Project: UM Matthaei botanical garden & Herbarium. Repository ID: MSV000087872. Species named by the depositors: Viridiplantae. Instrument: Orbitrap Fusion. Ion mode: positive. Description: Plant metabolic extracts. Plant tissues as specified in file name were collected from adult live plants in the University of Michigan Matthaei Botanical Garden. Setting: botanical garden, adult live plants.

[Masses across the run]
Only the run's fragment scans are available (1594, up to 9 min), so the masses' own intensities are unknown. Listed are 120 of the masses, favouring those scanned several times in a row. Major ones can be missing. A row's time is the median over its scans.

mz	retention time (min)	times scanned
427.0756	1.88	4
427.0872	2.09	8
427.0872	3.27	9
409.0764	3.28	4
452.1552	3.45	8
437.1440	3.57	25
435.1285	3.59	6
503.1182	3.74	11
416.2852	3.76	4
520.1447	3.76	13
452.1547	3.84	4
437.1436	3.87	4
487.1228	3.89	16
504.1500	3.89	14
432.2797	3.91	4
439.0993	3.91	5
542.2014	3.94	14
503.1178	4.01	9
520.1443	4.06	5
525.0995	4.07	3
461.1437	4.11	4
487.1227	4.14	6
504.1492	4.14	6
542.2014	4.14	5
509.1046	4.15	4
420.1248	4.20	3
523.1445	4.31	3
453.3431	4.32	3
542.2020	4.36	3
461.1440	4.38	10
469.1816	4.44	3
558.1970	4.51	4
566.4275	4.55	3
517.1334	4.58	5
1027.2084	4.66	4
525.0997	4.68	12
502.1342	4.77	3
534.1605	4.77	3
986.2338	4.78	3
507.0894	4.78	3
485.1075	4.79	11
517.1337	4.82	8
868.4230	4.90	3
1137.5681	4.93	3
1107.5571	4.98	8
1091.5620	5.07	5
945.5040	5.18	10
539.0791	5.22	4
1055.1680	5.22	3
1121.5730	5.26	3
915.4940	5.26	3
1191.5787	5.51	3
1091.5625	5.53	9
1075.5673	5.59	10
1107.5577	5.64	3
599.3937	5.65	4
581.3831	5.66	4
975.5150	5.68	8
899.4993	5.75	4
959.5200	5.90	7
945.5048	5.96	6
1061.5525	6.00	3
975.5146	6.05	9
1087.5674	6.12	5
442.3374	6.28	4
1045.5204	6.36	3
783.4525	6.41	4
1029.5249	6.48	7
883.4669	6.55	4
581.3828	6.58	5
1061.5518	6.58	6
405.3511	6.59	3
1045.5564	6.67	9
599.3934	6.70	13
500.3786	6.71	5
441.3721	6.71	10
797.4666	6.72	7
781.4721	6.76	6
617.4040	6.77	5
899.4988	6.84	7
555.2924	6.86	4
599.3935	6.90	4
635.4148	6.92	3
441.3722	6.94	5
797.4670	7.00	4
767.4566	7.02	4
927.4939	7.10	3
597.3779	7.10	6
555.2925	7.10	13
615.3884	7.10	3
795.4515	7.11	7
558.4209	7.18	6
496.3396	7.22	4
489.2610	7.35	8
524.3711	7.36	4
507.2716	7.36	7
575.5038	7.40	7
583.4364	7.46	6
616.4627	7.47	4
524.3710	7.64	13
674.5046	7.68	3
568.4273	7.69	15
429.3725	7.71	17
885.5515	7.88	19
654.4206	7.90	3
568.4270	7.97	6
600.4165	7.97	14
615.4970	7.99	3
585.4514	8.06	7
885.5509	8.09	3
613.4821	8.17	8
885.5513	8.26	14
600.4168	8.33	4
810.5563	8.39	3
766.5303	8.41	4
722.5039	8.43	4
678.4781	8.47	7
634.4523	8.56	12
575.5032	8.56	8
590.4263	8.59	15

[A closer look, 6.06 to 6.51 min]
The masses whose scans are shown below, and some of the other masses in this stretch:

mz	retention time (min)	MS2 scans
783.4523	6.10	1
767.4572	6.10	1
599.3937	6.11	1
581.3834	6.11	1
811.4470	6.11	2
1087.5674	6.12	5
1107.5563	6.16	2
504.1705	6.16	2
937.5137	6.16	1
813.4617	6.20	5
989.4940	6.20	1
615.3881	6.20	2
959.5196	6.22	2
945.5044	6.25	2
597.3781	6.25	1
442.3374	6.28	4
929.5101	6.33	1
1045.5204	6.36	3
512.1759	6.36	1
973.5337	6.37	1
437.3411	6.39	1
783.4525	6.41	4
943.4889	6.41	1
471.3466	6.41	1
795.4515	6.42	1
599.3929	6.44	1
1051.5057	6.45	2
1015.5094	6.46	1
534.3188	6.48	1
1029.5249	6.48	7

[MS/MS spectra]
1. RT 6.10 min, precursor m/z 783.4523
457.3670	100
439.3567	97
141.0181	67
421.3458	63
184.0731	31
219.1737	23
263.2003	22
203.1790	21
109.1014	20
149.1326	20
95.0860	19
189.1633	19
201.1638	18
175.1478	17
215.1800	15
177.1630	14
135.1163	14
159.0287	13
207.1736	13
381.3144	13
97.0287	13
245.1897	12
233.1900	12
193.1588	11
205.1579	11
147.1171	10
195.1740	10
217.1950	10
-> Small ions: 147.1171 C11H15+, 109.1014 C8H13+, 97.0287 C5H5O2+, 95.0860 C7H11+.

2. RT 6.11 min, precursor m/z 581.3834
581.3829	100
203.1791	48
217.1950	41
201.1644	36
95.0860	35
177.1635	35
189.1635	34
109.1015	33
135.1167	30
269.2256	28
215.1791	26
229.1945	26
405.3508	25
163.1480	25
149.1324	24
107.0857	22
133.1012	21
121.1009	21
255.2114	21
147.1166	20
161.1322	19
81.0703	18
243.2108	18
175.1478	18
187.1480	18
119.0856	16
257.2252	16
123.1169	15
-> Best ion formula, uncertain: C36H53O6+.
Peaks:
  m/z 581.3829 precursor
  m/z 405.3508 C30H45+
  m/z 269.2256 C20H29+
  m/z 255.2114 C19H27+
  m/z 243.2108 C18H27+
  m/z 229.1945 C17H25+
  m/z 217.1950 C16H25+
  m/z 215.1791 C16H23+
  m/z 187.1480 C14H19+
  m/z 163.1480 C12H19+
  m/z 147.1166 C11H15+
  m/z 133.1012 C10H13+
  m/z 123.1169 C9H15+
  m/z 121.1009 C9H13+
  m/z 119.0856 C9H11+
  m/z 109.1015 C8H13+
  m/z 107.0857 C8H11+
  m/z 95.0860 C7H11+
  m/z 81.0703 C6H9+

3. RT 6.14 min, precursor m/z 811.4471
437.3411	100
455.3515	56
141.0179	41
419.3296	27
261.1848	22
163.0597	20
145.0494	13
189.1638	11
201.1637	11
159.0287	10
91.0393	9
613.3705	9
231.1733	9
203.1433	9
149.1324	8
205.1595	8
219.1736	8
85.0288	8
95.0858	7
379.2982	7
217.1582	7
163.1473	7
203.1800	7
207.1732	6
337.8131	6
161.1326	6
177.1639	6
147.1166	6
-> Ion C42H67O15+, likely [M+H]+ of C42H66O15; structure open.
Ranked candidates for C42H66O15 [M+H]+:
  Azukisaponin III, CC1(C(=O)O)CCC2(C)CCC3(C)C(=CCC4C5(C)CCC(OC6OC(C(=O)O)C(O)C(O)C6OC6OC(CO)C(O)C(O)C6O)C(C)(CO)C5CCC43C)C2C1: 0.12
  something else: 0.88
Peaks:
  m/z 455.3515 C30H47O3+
  m/z 437.3411 C30H45O2+
  m/z 419.3296 C30H43O+
  m/z 379.2982 C27H39O+
  m/z 261.1848 C17H25O2+
  m/z 219.1736 C15H23O+
  m/z 217.1582 C15H21O+
  m/z 205.1595 C14H21O+
  m/z 203.1433 C14H19O+
  m/z 163.1473 C12H19+
  m/z 163.0597 C6H11O5+
  m/z 159.0287 C6H7O5+
  m/z 147.1166 C11H15+
  m/z 145.0494 C6H9O4+
  m/z 141.0179 C6H5O4+
  m/z 95.0858 C7H11+
  m/z 91.0393 C3H7O3+
  m/z 85.0288 C4H5O2+

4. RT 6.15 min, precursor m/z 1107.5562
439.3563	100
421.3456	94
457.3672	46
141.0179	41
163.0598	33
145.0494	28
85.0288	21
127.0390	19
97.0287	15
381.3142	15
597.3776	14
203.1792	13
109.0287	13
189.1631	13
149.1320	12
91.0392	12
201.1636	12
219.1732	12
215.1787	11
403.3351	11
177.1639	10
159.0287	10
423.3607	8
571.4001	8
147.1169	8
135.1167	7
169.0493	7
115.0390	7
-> Ion C53H87O24+, likely [M+H]+ of C53H86O24; structure open.
Ranked candidates for C53H86O24 [M+H]+:
  Soyasaponin A2, CC1(C)CC2C3=CCC4C5(C)CCC(OC6OC(C(=O)O)C(O)C(O)C6OC6OC(CO)C(O)C(O)C6O)C(C)(CO)C5CCC4(C)C3(C)CCC2(C)C(OC2OCC(O)C(OC3OC(CO)C(O)C(O)C3O)C2O)C1O: 0.24
  CC1(C)CC2C3=CCC4C5(C)CCC(OC6OC(C(=O)O)C(O)C(O)C6OC6OC(CO)C(O)C(O)C6OC6OC(CO)C(O)C(O)C6O)C(C)(CO)C5CCC4(C)C3(C)CCC2(C)C(OC2OCC(O)C(O)C2O)C1O: 0.10
  CC1(C)CC2C3=CCC4C5(C)CCC(OC6OC(C(=O)O)C(O)C(O)C6OC6OC(CO)C(O)C(O)C6O)C(C)(CO)C5CCC4(C)C3(C)CCC2(C)C(OC2OCC(O)C(O)C2OC2OC(CO)C(O)C(O)C2O)C1O: 0.09
  something else: 0.57
Peaks:
  m/z 457.3672 C30H49O3+
  m/z 439.3563 C30H47O2+
  m/z 423.3607 C30H47O+
  m/z 421.3456 C30H45O+
  m/z 403.3351 C30H43+
  m/z 381.3142 C27H41O+
  m/z 215.1787 C16H23+
  m/z 169.0493 C8H9O4+
  m/z 163.0598 C6H11O5+
  m/z 159.0287 C6H7O5+
  m/z 147.1169 C11H15+
  m/z 145.0494 C6H9O4+
  m/z 141.0179 C6H5O4+
  m/z 127.0390 C6H7O3+
  m/z 115.0390 C5H7O3+
  m/z 109.0287 C6H5O2+
  m/z 97.0287 C5H5O2+
  m/z 91.0392 C3H7O3+
  m/z 85.0288 C4H5O2+

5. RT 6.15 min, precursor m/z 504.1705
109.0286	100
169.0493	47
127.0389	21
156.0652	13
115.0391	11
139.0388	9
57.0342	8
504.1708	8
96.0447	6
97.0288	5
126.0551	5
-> Best ion formula, uncertain: C21H30NO13+.
Peaks:
  m/z 504.1708 precursor
  m/z 169.0493 C8H9O4+
  m/z 156.0652 C7H10NO3+
  m/z 139.0388 C7H7O3+
  m/z 127.0389 C6H7O3+
  m/z 126.0551 C6H8NO2+
  m/z 115.0391 C5H7O3+
  m/z 109.0286 C6H5O2+
  m/z 97.0288 C5H5O2+
  m/z 96.0447 C5H6NO+
  m/z 57.0342 C3H5O+

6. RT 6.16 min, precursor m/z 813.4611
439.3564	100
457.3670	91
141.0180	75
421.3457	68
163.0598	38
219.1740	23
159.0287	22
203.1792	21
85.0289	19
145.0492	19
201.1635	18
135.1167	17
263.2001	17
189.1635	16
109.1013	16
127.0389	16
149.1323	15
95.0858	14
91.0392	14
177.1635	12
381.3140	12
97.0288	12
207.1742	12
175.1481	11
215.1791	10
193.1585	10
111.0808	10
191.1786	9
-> [M+H]+ of C42H68O15; a weak lead is Kudzusaponin SA1, CC1(C)CC2C3=CCC4C5(C)CCC(OC6OC(C(=O)O)C(O)C(O)C6OC6OC(CO)C(O)C(O)C6O)C(C)(CO)C5CCC4(C)C3(C)CCC2(C)C(O)C1O or something close to it.
Ranked candidates for C42H68O15 [M+H]+:
  Kudzusaponin SA1, CC1(C)CC2C3=CCC4C5(C)CCC(OC6OC(C(=O)O)C(O)C(O)C6OC6OC(CO)C(O)C(O)C6O)C(C)(CO)C5CCC4(C)C3(C)CCC2(C)C(O)C1O: 0.35
  CC1(CO)CCC2(CO)C(O)CC3(C)C(=CCC4C5(C)CCC(OC6OC(C(=O)O)C(O)C(OC7OC(CO)C(O)C(O)C7O)C6O)C(C)(C)C5CCC43C)C2C1: 0.04
  CC1(CO)CC(O)C2(C)CCC3(C)C(=CCC4C5(C)CCC(OC6OC(C(=O)O)C(O)C(O)C6OC6OC(CO)C(O)C(O)C6O)C(C)(CO)C5CCC43C)C2C1: 0.04
  something else: 0.57
Peaks:
  m/z 457.3670 C30H49O3+
  m/z 439.3564 C30H47O2+
  m/z 421.3457 C30H45O+
  m/z 381.3140 C27H41O+
  m/z 263.2001 C17H27O2+
  m/z 219.1740 C15H23O+
  m/z 215.1791 C16H23+
  m/z 207.1742 C14H23O+
  m/z 193.1585 C13H21O+
  m/z 191.1786 C14H23+
  m/z 163.0598 C6H11O5+
  m/z 159.0287 C6H7O5+
  m/z 145.0492 C6H9O4+
  m/z 141.0180 C6H5O4+
  m/z 127.0389 C6H7O3+
  m/z 111.0808 C7H11O+
  m/z 109.1013 C8H13+
  m/z 97.0288 C5H5O2+
  m/z 95.0858 C7H11+
  m/z 91.0392 C3H7O3+
  m/z 85.0289 C4H5O2+

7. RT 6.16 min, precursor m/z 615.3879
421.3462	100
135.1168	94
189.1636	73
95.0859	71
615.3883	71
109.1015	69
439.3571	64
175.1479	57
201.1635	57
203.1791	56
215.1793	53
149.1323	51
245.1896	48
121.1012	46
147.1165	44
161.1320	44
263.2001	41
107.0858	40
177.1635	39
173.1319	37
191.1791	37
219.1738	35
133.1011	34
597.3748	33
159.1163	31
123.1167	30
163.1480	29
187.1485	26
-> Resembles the [M+H]+ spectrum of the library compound (CC(=O)OCC1(C)C(OC(C)=O)CCC2(C)CC3CCC4C(=CC(=O)C5C(C)(C)C(OC(C)=O)CCC45C)CC3(C)CC21, m/z 599.3942); the precursor differs by +O. Formula C36H54O8, [M+H]+. Likely change: an extra oxygen (hydroxylated or oxidized form). The link is tentative.
Peaks:
  m/z 615.3883 precursor
  m/z 439.3571 C30H47O2+
  m/z 421.3462 C30H45O+
  m/z 263.2001 C17H27O2+
  m/z 245.1896 C17H25O+
  m/z 219.1738 C15H23O+
  m/z 215.1793 C16H23+
  m/z 191.1791 C14H23+
  m/z 187.1485 C14H19+
  m/z 173.1319 C13H17+
  m/z 163.1480 C12H19+
  m/z 159.1163 C12H15+
  m/z 147.1165 C11H15+
  m/z 133.1011 C10H13+
  m/z 123.1167 C9H15+
  m/z 121.1012 C9H13+
  m/z 109.1015 C8H13+
  m/z 107.0858 C8H11+
  m/z 95.0859 C7H11+

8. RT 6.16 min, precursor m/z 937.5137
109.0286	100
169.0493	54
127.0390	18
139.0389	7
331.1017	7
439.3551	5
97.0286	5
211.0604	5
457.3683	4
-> The ion is C49H77O17+.
Peaks:
  m/z 457.3683 C30H49O3+
  m/z 331.1017 C14H19O9+
  m/z 211.0604 C10H11O5+
  m/z 169.0493 C8H9O4+
  m/z 139.0389 C7H7O3+
  m/z 127.0390 C6H7O3+
  m/z 109.0286 C6H5O2+
  m/z 97.0286 C5H5O2+

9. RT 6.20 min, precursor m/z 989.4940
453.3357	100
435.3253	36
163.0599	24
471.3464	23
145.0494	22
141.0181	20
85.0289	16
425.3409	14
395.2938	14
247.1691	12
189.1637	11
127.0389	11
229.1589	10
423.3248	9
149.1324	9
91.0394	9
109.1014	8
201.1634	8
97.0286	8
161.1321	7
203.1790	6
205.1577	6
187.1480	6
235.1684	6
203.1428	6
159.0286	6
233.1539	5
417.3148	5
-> [M+H]+ of C48H76O21; a weak lead is CC1(C)CCC2(C(=O)OC3OC(CO)C(O)C(O)C3O)CCC3(C)C(=CCC4C5(C)CC(O)C(OC6OC(CO)C(O)C(OC7OC(C(=O)O)C(O)C(O)C7O)C6O)C(C)(CO)C5CCC43C)C2C1 or something close to it. Likely class: Prenol lipids.
Peaks:
  m/z 471.3464 C30H47O4+
  m/z 453.3357 C30H45O3+
  m/z 435.3253 C30H43O2+
  m/z 425.3409 C29H45O2+
  m/z 423.3248 C29H43O2+
  m/z 417.3148 C30H41O+
  m/z 395.2938 C27H39O2+
  m/z 247.1691 C16H23O2+
  m/z 235.1684 C15H23O2+
  m/z 233.1539 C15H21O2+
  m/z 229.1589 C16H21O+
  m/z 205.1577 C14H21O+
  m/z 203.1428 C14H19O+
  m/z 187.1480 C14H19+
  m/z 163.0599 C6H11O5+
  m/z 159.0286 C6H7O5+
  m/z 145.0494 C6H9O4+
  m/z 141.0181 C6H5O4+
  m/z 127.0389 C6H7O3+
  m/z 109.1014 C8H13+
  m/z 97.0286 C5H5O2+
  m/z 91.0394 C3H7O3+
  m/z 85.0289 C4H5O2+

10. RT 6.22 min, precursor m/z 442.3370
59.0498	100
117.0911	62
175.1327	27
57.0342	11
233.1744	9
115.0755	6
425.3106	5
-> Likely PPG (7), CC(O)COC(C)COC(C)COC(C)COC(C)COC(C)COC(C)CO (C21H44O8, [M+NH4]+). Likely class: Organooxygen compounds.
Ranked candidates for C21H44O8 [M+NH4]+:
  PPG (7), CC(O)COC(C)COC(C)COC(C)COC(C)COC(C)COC(C)CO: 0.86
  CC(O)COCC(C)OCC(C)OCC(C)OCC(C)OCC(C)OCC(C)O: 0.03
  something else: 0.11
Peaks:
  m/z 425.3106 C21H45O8+
  m/z 233.1744 C12H25O4+
  m/z 175.1327 C9H19O3+
  m/z 117.0911 C6H13O2+
  m/z 115.0755 C6H11O2+
  m/z 59.0498 C3H7O+
  m/z 57.0342 C3H5O+

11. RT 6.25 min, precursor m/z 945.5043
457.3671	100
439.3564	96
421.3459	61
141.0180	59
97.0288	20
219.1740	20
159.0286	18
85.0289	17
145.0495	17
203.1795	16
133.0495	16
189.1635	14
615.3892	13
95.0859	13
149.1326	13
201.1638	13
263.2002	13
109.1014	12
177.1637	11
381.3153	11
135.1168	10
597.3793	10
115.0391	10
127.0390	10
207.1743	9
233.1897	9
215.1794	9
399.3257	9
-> Ion C47H77O19+, likely [M+H]+ of C47H76O19; structure open.
Ranked candidates for C47H76O19 [M+H]+:
  Kudzusaponin SA2, CC1(C)CC2C3=CCC4C5(C)CCC(OC6OC(C(=O)O)C(O)C(O)C6OC6OC(CO)C(O)C(O)C6O)C(C)(CO)C5CCC4(C)C3(C)CCC2(C)C(OC2OCC(O)C(O)C2O)C1O: 0.25
  CC1(C)CC2C3=CCC4C5(C)CCC(OC6OC(C(=O)O)C(O)C(O)C6O)C(C)(CO)C5CCC4(C)C3(C)CCC2(C)C(OC2OCC(O)C(OC3OC(CO)C(O)C(O)C3O)C2O)C1O: 0.04
  something else: 0.71
Peaks:
  m/z 615.3892 C36H55O8+
  m/z 597.3793 C36H53O7+
  m/z 457.3671 C30H49O3+
  m/z 439.3564 C30H47O2+
  m/z 421.3459 C30H45O+
  m/z 399.3257 C27H43O2+
  m/z 381.3153 C27H41O+
  m/z 263.2002 C17H27O2+
  m/z 233.1897 C16H25O+
  m/z 219.1740 C15H23O+
  m/z 215.1794 C16H23+
  m/z 207.1743 C14H23O+
  m/z 159.0286 C6H7O5+
  m/z 145.0495 C6H9O4+
  m/z 141.0180 C6H5O4+
  m/z 133.0495 C5H9O4+
  m/z 127.0390 C6H7O3+
  m/z 115.0391 C5H7O3+
  m/z 109.1014 C8H13+
  m/z 97.0288 C5H5O2+
  m/z 95.0859 C7H11+
  m/z 85.0289 C4H5O2+

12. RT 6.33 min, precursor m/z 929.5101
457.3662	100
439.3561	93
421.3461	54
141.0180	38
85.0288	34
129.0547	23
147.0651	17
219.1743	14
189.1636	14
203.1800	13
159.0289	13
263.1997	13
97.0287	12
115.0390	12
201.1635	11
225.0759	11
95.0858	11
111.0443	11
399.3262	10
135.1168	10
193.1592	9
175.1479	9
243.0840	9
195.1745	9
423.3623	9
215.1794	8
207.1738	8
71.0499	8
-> Ion C47H77O18+, likely [M+H]+ of C47H76O18; structure open. Likely class: Prenol lipids.
Ranked candidates for C47H76O18 [M+H]+:
  CC1OC(OC2C(OC3C(OC4CCC5(C)C(CCC6(C)C5CC=C5C7CC(C)(CO)CC(O)C7(C)CCC56C)C4(C)CO)OC(C(=O)O)C(O)C3O)OCC(O)C2O)C(O)C(O)C1O: 0.28
  CC1OC(OC2C(OC3C(OC4CCC5(C)C(CCC6(C)C5CC=C5C7CC(C)(C)C(O)C(O)C7(C)CCC56C)C4(C)CO)OC(C(=O)O)C(O)C3O)OCC(O)C2O)C(O)C(O)C1O: 0.03
  something else: 0.69
Peaks:
  m/z 457.3662 C30H49O3+
  m/z 439.3561 C30H47O2+
  m/z 423.3623 C30H47O+
  m/z 421.3461 C30H45O+
  m/z 399.3262 C27H43O2+
  m/z 263.1997 C17H27O2+
  m/z 225.0759 C11H13O5+
  m/z 219.1743 C15H23O+
  m/z 215.1794 C16H23+
  m/z 207.1738 C14H23O+
  m/z 195.1745 C13H23O+
  m/z 193.1592 C13H21O+
  m/z 159.0289 C6H7O5+
  m/z 147.0651 C6H11O4+
  m/z 141.0180 C6H5O4+
  m/z 129.0547 C6H9O3+
  m/z 115.0390 C5H7O3+
  m/z 111.0443 C6H7O2+
  m/z 97.0287 C5H5O2+
  m/z 95.0858 C7H11+
  m/z 85.0288 C4H5O2+
  m/z 71.0499 C4H7O+

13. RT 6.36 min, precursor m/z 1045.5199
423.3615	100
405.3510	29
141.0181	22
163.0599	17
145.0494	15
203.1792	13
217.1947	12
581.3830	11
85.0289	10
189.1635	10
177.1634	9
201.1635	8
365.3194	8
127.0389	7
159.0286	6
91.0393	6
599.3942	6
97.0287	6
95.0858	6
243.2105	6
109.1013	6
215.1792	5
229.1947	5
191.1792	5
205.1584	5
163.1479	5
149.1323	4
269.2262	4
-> Ion C51H81O22+, likely [M+H]+ of C51H80O22; structure open.
Peaks:
  m/z 599.3942 C36H55O7+
  m/z 581.3830 C36H53O6+
  m/z 423.3615 C30H47O+
  m/z 405.3510 C30H45+
  m/z 365.3194 C27H41+
  m/z 269.2262 C20H29+
  m/z 243.2105 C18H27+
  m/z 229.1947 C17H25+
  m/z 217.1947 C16H25+
  m/z 215.1792 C16H23+
  m/z 205.1584 C14H21O+
  m/z 191.1792 C14H23+
  m/z 163.1479 C12H19+
  m/z 163.0599 C6H11O5+
  m/z 159.0286 C6H7O5+
  m/z 145.0494 C6H9O4+
  m/z 141.0181 C6H5O4+
  m/z 127.0389 C6H7O3+
  m/z 109.1013 C8H13+
  m/z 97.0287 C5H5O2+
  m/z 95.0858 C7H11+
  m/z 91.0393 C3H7O3+
  m/z 85.0289 C4H5O2+

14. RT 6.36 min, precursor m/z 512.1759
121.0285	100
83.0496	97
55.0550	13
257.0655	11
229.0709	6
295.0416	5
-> Ion C23H30NO12+, likely [M+NH4]+ of C23H26O12; structure open.
Peaks:
  m/z 257.0655 C11H13O7+
  m/z 229.0709 C10H13O6+
  m/z 121.0285 C7H5O2+
  m/z 83.0496 C5H7O+
  m/z 55.0550 C4H7+

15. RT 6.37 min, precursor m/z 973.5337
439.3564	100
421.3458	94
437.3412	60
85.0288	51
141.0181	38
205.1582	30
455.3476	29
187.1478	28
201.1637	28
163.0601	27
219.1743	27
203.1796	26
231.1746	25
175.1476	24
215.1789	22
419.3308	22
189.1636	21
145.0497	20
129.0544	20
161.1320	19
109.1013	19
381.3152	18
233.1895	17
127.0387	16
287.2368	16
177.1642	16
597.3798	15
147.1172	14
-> Ion C49H81O19+, likely [M+H]+ of C49H80O19; structure open.
Peaks:
  m/z 597.3798 C36H53O7+
  m/z 439.3564 C30H47O2+
  m/z 437.3412 C30H45O2+
  m/z 421.3458 C30H45O+
  m/z 419.3308 C30H43O+
  m/z 381.3152 C27H41O+
  m/z 287.2368 C20H31O+
  m/z 233.1895 C16H25O+
  m/z 231.1746 C16H23O+
  m/z 219.1743 C15H23O+
  m/z 215.1789 C16H23+
  m/z 205.1582 C14H21O+
  m/z 187.1478 C14H19+
  m/z 163.0601 C6H11O5+
  m/z 147.1172 C11H15+
  m/z 145.0497 C6H9O4+
  m/z 141.0181 C6H5O4+
  m/z 129.0544 C6H9O3+
  m/z 127.0387 C6H7O3+
  m/z 109.1013 C8H13+
  m/z 85.0288 C4H5O2+

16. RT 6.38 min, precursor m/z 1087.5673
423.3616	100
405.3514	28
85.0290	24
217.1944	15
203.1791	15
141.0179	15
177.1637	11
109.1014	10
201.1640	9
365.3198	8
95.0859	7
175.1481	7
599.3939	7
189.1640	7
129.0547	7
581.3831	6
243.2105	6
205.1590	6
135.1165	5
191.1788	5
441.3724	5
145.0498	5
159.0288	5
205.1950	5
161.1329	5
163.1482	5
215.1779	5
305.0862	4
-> Ion C54H87O22+, likely [M+H-H2O]+ of C54H88O23; structure open.
Ranked candidates for C54H88O23 [M+H-H2O]+:
  Primulic acid, CC1OC(OC2C(OC3CCC4(C)C(CCC5(C)C4CC=C4C6CC(C)(C)CCC6(CO)C(O)CC45C)C3(C)C)OC(C(=O)O)C(OC3OC(COC4OC(CO)C(O)C(O)C4O)C(O)C(O)C3O)C2O)C(O)C(O)C1O: 0.20
  something else: 0.80
Peaks:
  m/z 599.3939 C36H55O7+
  m/z 441.3724 C30H49O2+
  m/z 423.3616 C30H47O+
  m/z 405.3514 C30H45+
  m/z 365.3198 C27H41+
  m/z 305.0862 C12H17O9+
  m/z 243.2105 C18H27+
  m/z 217.1944 C16H25+
  m/z 205.1950 C15H25+
  m/z 205.1590 C14H21O+
  m/z 191.1788 C14H23+
  m/z 163.1482 C12H19+
  m/z 159.0288 C6H7O5+
  m/z 145.0498 C6H9O4+
  m/z 141.0179 C6H5O4+
  m/z 129.0547 C6H9O3+
  m/z 109.1014 C8H13+
  m/z 95.0859 C7H11+
  m/z 85.0290 C4H5O2+

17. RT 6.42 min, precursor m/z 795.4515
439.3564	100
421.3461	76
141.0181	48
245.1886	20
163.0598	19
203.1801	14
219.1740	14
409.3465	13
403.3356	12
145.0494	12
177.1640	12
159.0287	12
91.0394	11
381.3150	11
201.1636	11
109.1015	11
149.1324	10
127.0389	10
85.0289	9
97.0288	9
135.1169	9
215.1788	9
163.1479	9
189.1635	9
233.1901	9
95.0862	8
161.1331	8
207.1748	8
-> Ion C42H67O14+, likely [M+H]+ of C42H66O14; structure open.
Ranked candidates for C42H66O14 [M+H]+:
  CC1(C)CC(=O)C2(C)CCC3(C)C(=CCC4C5(C)CCC(OC6OC(C(=O)O)C(O)C(O)C6OC6OC(CO)C(O)C(O)C6O)C(C)(CO)C5CCC43C)C2C1: 0.11
  something else: 0.89
Peaks:
  m/z 439.3564 C30H47O2+
  m/z 421.3461 C30H45O+
  m/z 409.3465 C29H45O+
  m/z 403.3356 C30H43+
  m/z 381.3150 C27H41O+
  m/z 233.1901 C16H25O+
  m/z 219.1740 C15H23O+
  m/z 215.1788 C16H23+
  m/z 207.1748 C14H23O+
  m/z 163.1479 C12H19+
  m/z 163.0598 C6H11O5+
  m/z 159.0287 C6H7O5+
  m/z 145.0494 C6H9O4+
  m/z 141.0181 C6H5O4+
  m/z 127.0389 C6H7O3+
  m/z 109.1015 C8H13+
  m/z 97.0288 C5H5O2+
  m/z 95.0862 C7H11+
  m/z 91.0394 C3H7O3+
  m/z 85.0289 C4H5O2+

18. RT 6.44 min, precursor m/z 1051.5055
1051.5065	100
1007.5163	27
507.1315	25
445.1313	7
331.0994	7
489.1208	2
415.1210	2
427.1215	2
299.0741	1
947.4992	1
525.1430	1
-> [M+Na]+ of C51H80O21; a weak lead is Pisumsaponin I, CC1OC(OC2C(OC3C(OC4CCC5(C)C(CCC6(C)C5CC=C5C7CC(C)(C)CC(OC(=O)CC(=O)O)C7(C)CCC56C)C4(C)CO)OC(C(=O)O)C(O)C3O)OC(CO)C(O)C2O)C(O)C(O)C1O or something close to it. Likely class: Prenol lipids.
Ranked candidates for C51H80O21 [M+Na]+:
  Pisumsaponin I, CC1OC(OC2C(OC3C(OC4CCC5(C)C(CCC6(C)C5CC=C5C7CC(C)(C)CC(OC(=O)CC(=O)O)C7(C)CCC56C)C4(C)CO)OC(C(=O)O)C(O)C3O)OC(CO)C(O)C2O)C(O)C(O)C1O: 0.25
  3-(4'O-Malonyl)Rha(1-2)Gal(1-2)GluA-Soyasaponenol B( NMR), CC1OC(OC2C(OC3C(OC4CCC5(C)C(CCC6(C)C5CC=C5C7CC(C)(C)CC(O)C7(C)CCC56C)C4(C)CO)OC(C(=O)O)C(O)C3O)OC(CO)C(O)C2O)C(O)C(O)C1OC(=O)CC(=O)O: 0.08
  CC1OC(OC2CCC3(C)C(CCC4(C)C3C=CC35OCC6(CCC(C)(C)CC63)C(O)CC45C)C2(C)CO)C(OC2OC(COC(=O)CC(=O)O)C(O)C(O)C2O)C(OC2OC(CO)C(O)C(O)C2O)C1O: 0.06
  something else: 0.61
Peaks:
  m/z 1051.5065 precursor
  m/z 1007.5163 C50H80NaO19+
  m/z 507.1315 C18H28NaO15+
  m/z 489.1208 C18H26NaO14+
  m/z 445.1313 C17H26NaO12+
  m/z 427.1215 C17H24NaO11+
  m/z 415.1210 C16H24NaO11+
  m/z 331.0994 C12H20NaO9+
  m/z 299.0741 C11H16NaO8+

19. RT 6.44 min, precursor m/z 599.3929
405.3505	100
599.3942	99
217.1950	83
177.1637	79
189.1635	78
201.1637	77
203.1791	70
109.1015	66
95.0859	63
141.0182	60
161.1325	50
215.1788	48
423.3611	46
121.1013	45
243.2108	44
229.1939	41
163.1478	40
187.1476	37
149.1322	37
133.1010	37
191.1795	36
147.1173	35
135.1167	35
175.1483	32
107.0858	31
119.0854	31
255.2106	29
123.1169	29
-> [M+H-2H2O]+ of C36H58O9; a weak lead is soyasapogenol B 3-O-beta-glucuronide, CC1(C)CC(O)C2(C)CCC3(C)C(=CCC4C5(C)CCC(OC6OC(C(=O)O)C(O)C(O)C6O)C(C)(CO)C5CCC43C)C2C1 or something close to it.
Ranked candidates for C36H58O9 [M+H-2H2O]+:
  soyasapogenol B 3-O-beta-glucuronide, CC1(C)CC(O)C2(C)CCC3(C)C(=CCC4C5(C)CCC(OC6OC(C(=O)O)C(O)C(O)C6O)C(C)(CO)C5CCC43C)C2C1: 0.24
  something else: 0.76
Peaks:
  m/z 599.3942 precursor
  m/z 423.3611 C30H47O+
  m/z 405.3505 C30H45+
  m/z 255.2106 C19H27+
  m/z 243.2108 C18H27+
  m/z 217.1950 C16H25+
  m/z 215.1788 C16H23+
  m/z 191.1795 C14H23+
  m/z 187.1476 C14H19+
  m/z 163.1478 C12H19+
  m/z 147.1173 C11H15+
  m/z 141.0182 C6H5O4+
  m/z 133.1010 C10H13+
  m/z 123.1169 C9H15+
  m/z 121.1013 C9H13+
  m/z 119.0854 C9H11+
  m/z 109.1015 C8H13+
  m/z 107.0858 C8H11+
  m/z 95.0859 C7H11+

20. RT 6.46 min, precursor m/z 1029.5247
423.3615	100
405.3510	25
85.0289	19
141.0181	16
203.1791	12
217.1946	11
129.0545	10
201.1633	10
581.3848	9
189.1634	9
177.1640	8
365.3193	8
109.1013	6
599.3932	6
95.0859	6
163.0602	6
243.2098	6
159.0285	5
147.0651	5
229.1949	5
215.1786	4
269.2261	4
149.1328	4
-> Comes out with scan 18, and the two masses fit one molecule, C51H80O21, as [M+Na]+ there and [M+H]+ here. [M+H]+ of C51H80O21; probably Pisumsaponin I, CC1OC(OC2C(OC3C(OC4CCC5(C)C(CCC6(C)C5CC=C5C7CC(C)(C)CC(OC(=O)CC(=O)O)C7(C)CCC56C)C4(C)CO)OC(C(=O)O)C(O)C3O)OC(CO)C(O)C2O)C(O)C(O)C1O or a near isomer. Likely class: Prenol lipids.
Ranked candidates for C51H80O21 [M+H]+:
  Pisumsaponin I, CC1OC(OC2C(OC3C(OC4CCC5(C)C(CCC6(C)C5CC=C5C7CC(C)(C)CC(OC(=O)CC(=O)O)C7(C)CCC56C)C4(C)CO)OC(C(=O)O)C(O)C3O)OC(CO)C(O)C2O)C(O)C(O)C1O: 0.08
  3-(4'O-Malonyl)Rha(1-2)Gal(1-2)GluA-Soyasaponenol B( NMR), CC1OC(OC2C(OC3C(OC4CCC5(C)C(CCC6(C)C5CC=C5C7CC(C)(C)CC(O)C7(C)CCC56C)C4(C)CO)OC(C(=O)O)C(O)C3O)OC(CO)C(O)C2O)C(O)C(O)C1OC(=O)CC(=O)O: 0.06
  something else: 0.86
Peaks:
  m/z 599.3932 C36H55O7+
  m/z 581.3848 C36H53O6+
  m/z 423.3615 C30H47O+
  m/z 405.3510 C30H45+
  m/z 365.3193 C27H41+
  m/z 269.2261 C20H29+
  m/z 243.2098 C18H27+
  m/z 229.1949 C17H25+
  m/z 217.1946 C16H25+
  m/z 215.1786 C16H23+
  m/z 163.0602 C6H11O5+
  m/z 159.0285 C6H7O5+
  m/z 147.0651 C6H11O4+
  m/z 141.0181 C6H5O4+
  m/z 129.0545 C6H9O3+
  m/z 109.1013 C8H13+
  m/z 95.0859 C7H11+
  m/z 85.0289 C4H5O2+

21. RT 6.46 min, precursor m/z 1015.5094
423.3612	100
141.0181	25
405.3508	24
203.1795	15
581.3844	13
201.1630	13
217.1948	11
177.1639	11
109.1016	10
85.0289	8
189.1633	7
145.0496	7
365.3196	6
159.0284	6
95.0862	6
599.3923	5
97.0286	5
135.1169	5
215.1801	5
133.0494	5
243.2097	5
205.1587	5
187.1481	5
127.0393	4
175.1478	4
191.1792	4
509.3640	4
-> Ion C50H79O21+, likely [M+H]+ of C50H78O21; structure open. Likely class: Prenol lipids.
Peaks:
  m/z 599.3923 C36H55O7+
  m/z 581.3844 C36H53O6+
  m/z 509.3640 C33H49O4+
  m/z 423.3612 C30H47O+
  m/z 405.3508 C30H45+
  m/z 365.3196 C27H41+
  m/z 243.2097 C18H27+
  m/z 217.1948 C16H25+
  m/z 215.1801 C16H23+
  m/z 205.1587 C14H21O+
  m/z 191.1792 C14H23+
  m/z 187.1481 C14H19+
  m/z 159.0284 C6H7O5+
  m/z 145.0496 C6H9O4+
  m/z 141.0181 C6H5O4+
  m/z 133.0494 C5H9O4+
  m/z 127.0393 C6H7O3+
  m/z 109.1016 C8H13+
  m/z 97.0286 C5H5O2+
  m/z 95.0862 C7H11+
  m/z 85.0289 C4H5O2+

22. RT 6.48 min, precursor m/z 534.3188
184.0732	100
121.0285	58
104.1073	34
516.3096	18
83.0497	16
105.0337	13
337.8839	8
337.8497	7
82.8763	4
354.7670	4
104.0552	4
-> Ion C26H49NO8P+, likely [M+H]+ of C26H48NO8P; structure open. Likely class: Glycerophospholipids.
Peaks:
  m/z 516.3096 C26H47NO7P+
  m/z 184.0732 C5H15NO4P+
  m/z 121.0285 C7H5O2+
  m/z 105.0337 C7H5O+
  m/z 104.1073 C5H14NO+
  m/z 83.0497 C5H7O+

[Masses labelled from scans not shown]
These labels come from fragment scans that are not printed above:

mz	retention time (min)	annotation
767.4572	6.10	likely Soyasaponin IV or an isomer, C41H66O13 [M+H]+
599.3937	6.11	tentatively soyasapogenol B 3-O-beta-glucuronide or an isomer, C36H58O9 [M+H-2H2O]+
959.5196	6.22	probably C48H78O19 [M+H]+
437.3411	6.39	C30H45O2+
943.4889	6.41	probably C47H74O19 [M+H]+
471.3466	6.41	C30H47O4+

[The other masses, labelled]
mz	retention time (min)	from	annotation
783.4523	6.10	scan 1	unlabelled
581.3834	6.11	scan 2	tentatively C36H53O6+
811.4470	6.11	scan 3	probably C42H66O15 [M+H]+
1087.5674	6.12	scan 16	probably C54H88O23 [M+H-H2O]+
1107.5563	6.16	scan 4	probably C53H86O24 [M+H]+
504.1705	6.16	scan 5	tentatively C21H30NO13+
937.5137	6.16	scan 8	C49H77O17+
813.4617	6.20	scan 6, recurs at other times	tentatively Kudzusaponin SA1 or an isomer, C42H68O15 [M+H]+ (perhaps background, or a peak's tail)
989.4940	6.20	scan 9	tentatively CC1(C)CCC2(C(=O)OC3OC(CO)C(O)C(O)C3O)CCC3(C)C(=CCC4C5(C)CC(O)C(OC6OC(CO)C(O)C(OC7OC(C(=O)O)C(O)C(O)C7O)C6O)C(C)(CO)C5CCC43C)C2C1 or an isomer, C48H76O21 [M+H]+
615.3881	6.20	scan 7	probably C36H54O8 [M+H]+
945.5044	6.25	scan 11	probably C47H76O19 [M+H]+
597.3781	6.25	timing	probably [M+H-H2O]+ of the molecule that gives 615.3881 (C36H54O8)
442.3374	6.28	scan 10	likely PPG (7), C21H44O8 [M+NH4]+, usually a lab contaminant
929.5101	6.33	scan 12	probably C47H76O18 [M+H]+
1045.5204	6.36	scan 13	probably C51H80O22 [M+H]+
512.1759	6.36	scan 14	probably C23H26O12 [M+NH4]+
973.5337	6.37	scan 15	probably C49H80O19 [M+H]+
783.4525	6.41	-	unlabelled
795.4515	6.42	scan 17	probably C42H66O14 [M+H]+
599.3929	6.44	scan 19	tentatively soyasapogenol B 3-O-beta-glucuronide or an isomer, C36H58O9 [M+H-2H2O]+
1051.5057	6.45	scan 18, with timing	probably [M+Na]+ of the molecule that gives 1029.5249 (likely Pisumsaponin I or an isomer)
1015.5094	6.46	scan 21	probably C50H78O21 [M+H]+
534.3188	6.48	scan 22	probably C26H48NO8P [M+H]+
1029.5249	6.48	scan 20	likely Pisumsaponin I or an isomer, C51H80O21 [M+H]+

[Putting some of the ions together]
- At 6.20 min, 2 masses probably come from one molecule, C36H54O8: 615.3881 [M+H]+ and 597.3781 [M+H-H2O]+.
- At 6.48 min, 2 masses probably come from one molecule, likely Pisumsaponin I or an isomer (C51H80O21): 1029.5249 [M+H]+ and 1051.5057 [M+Na]+.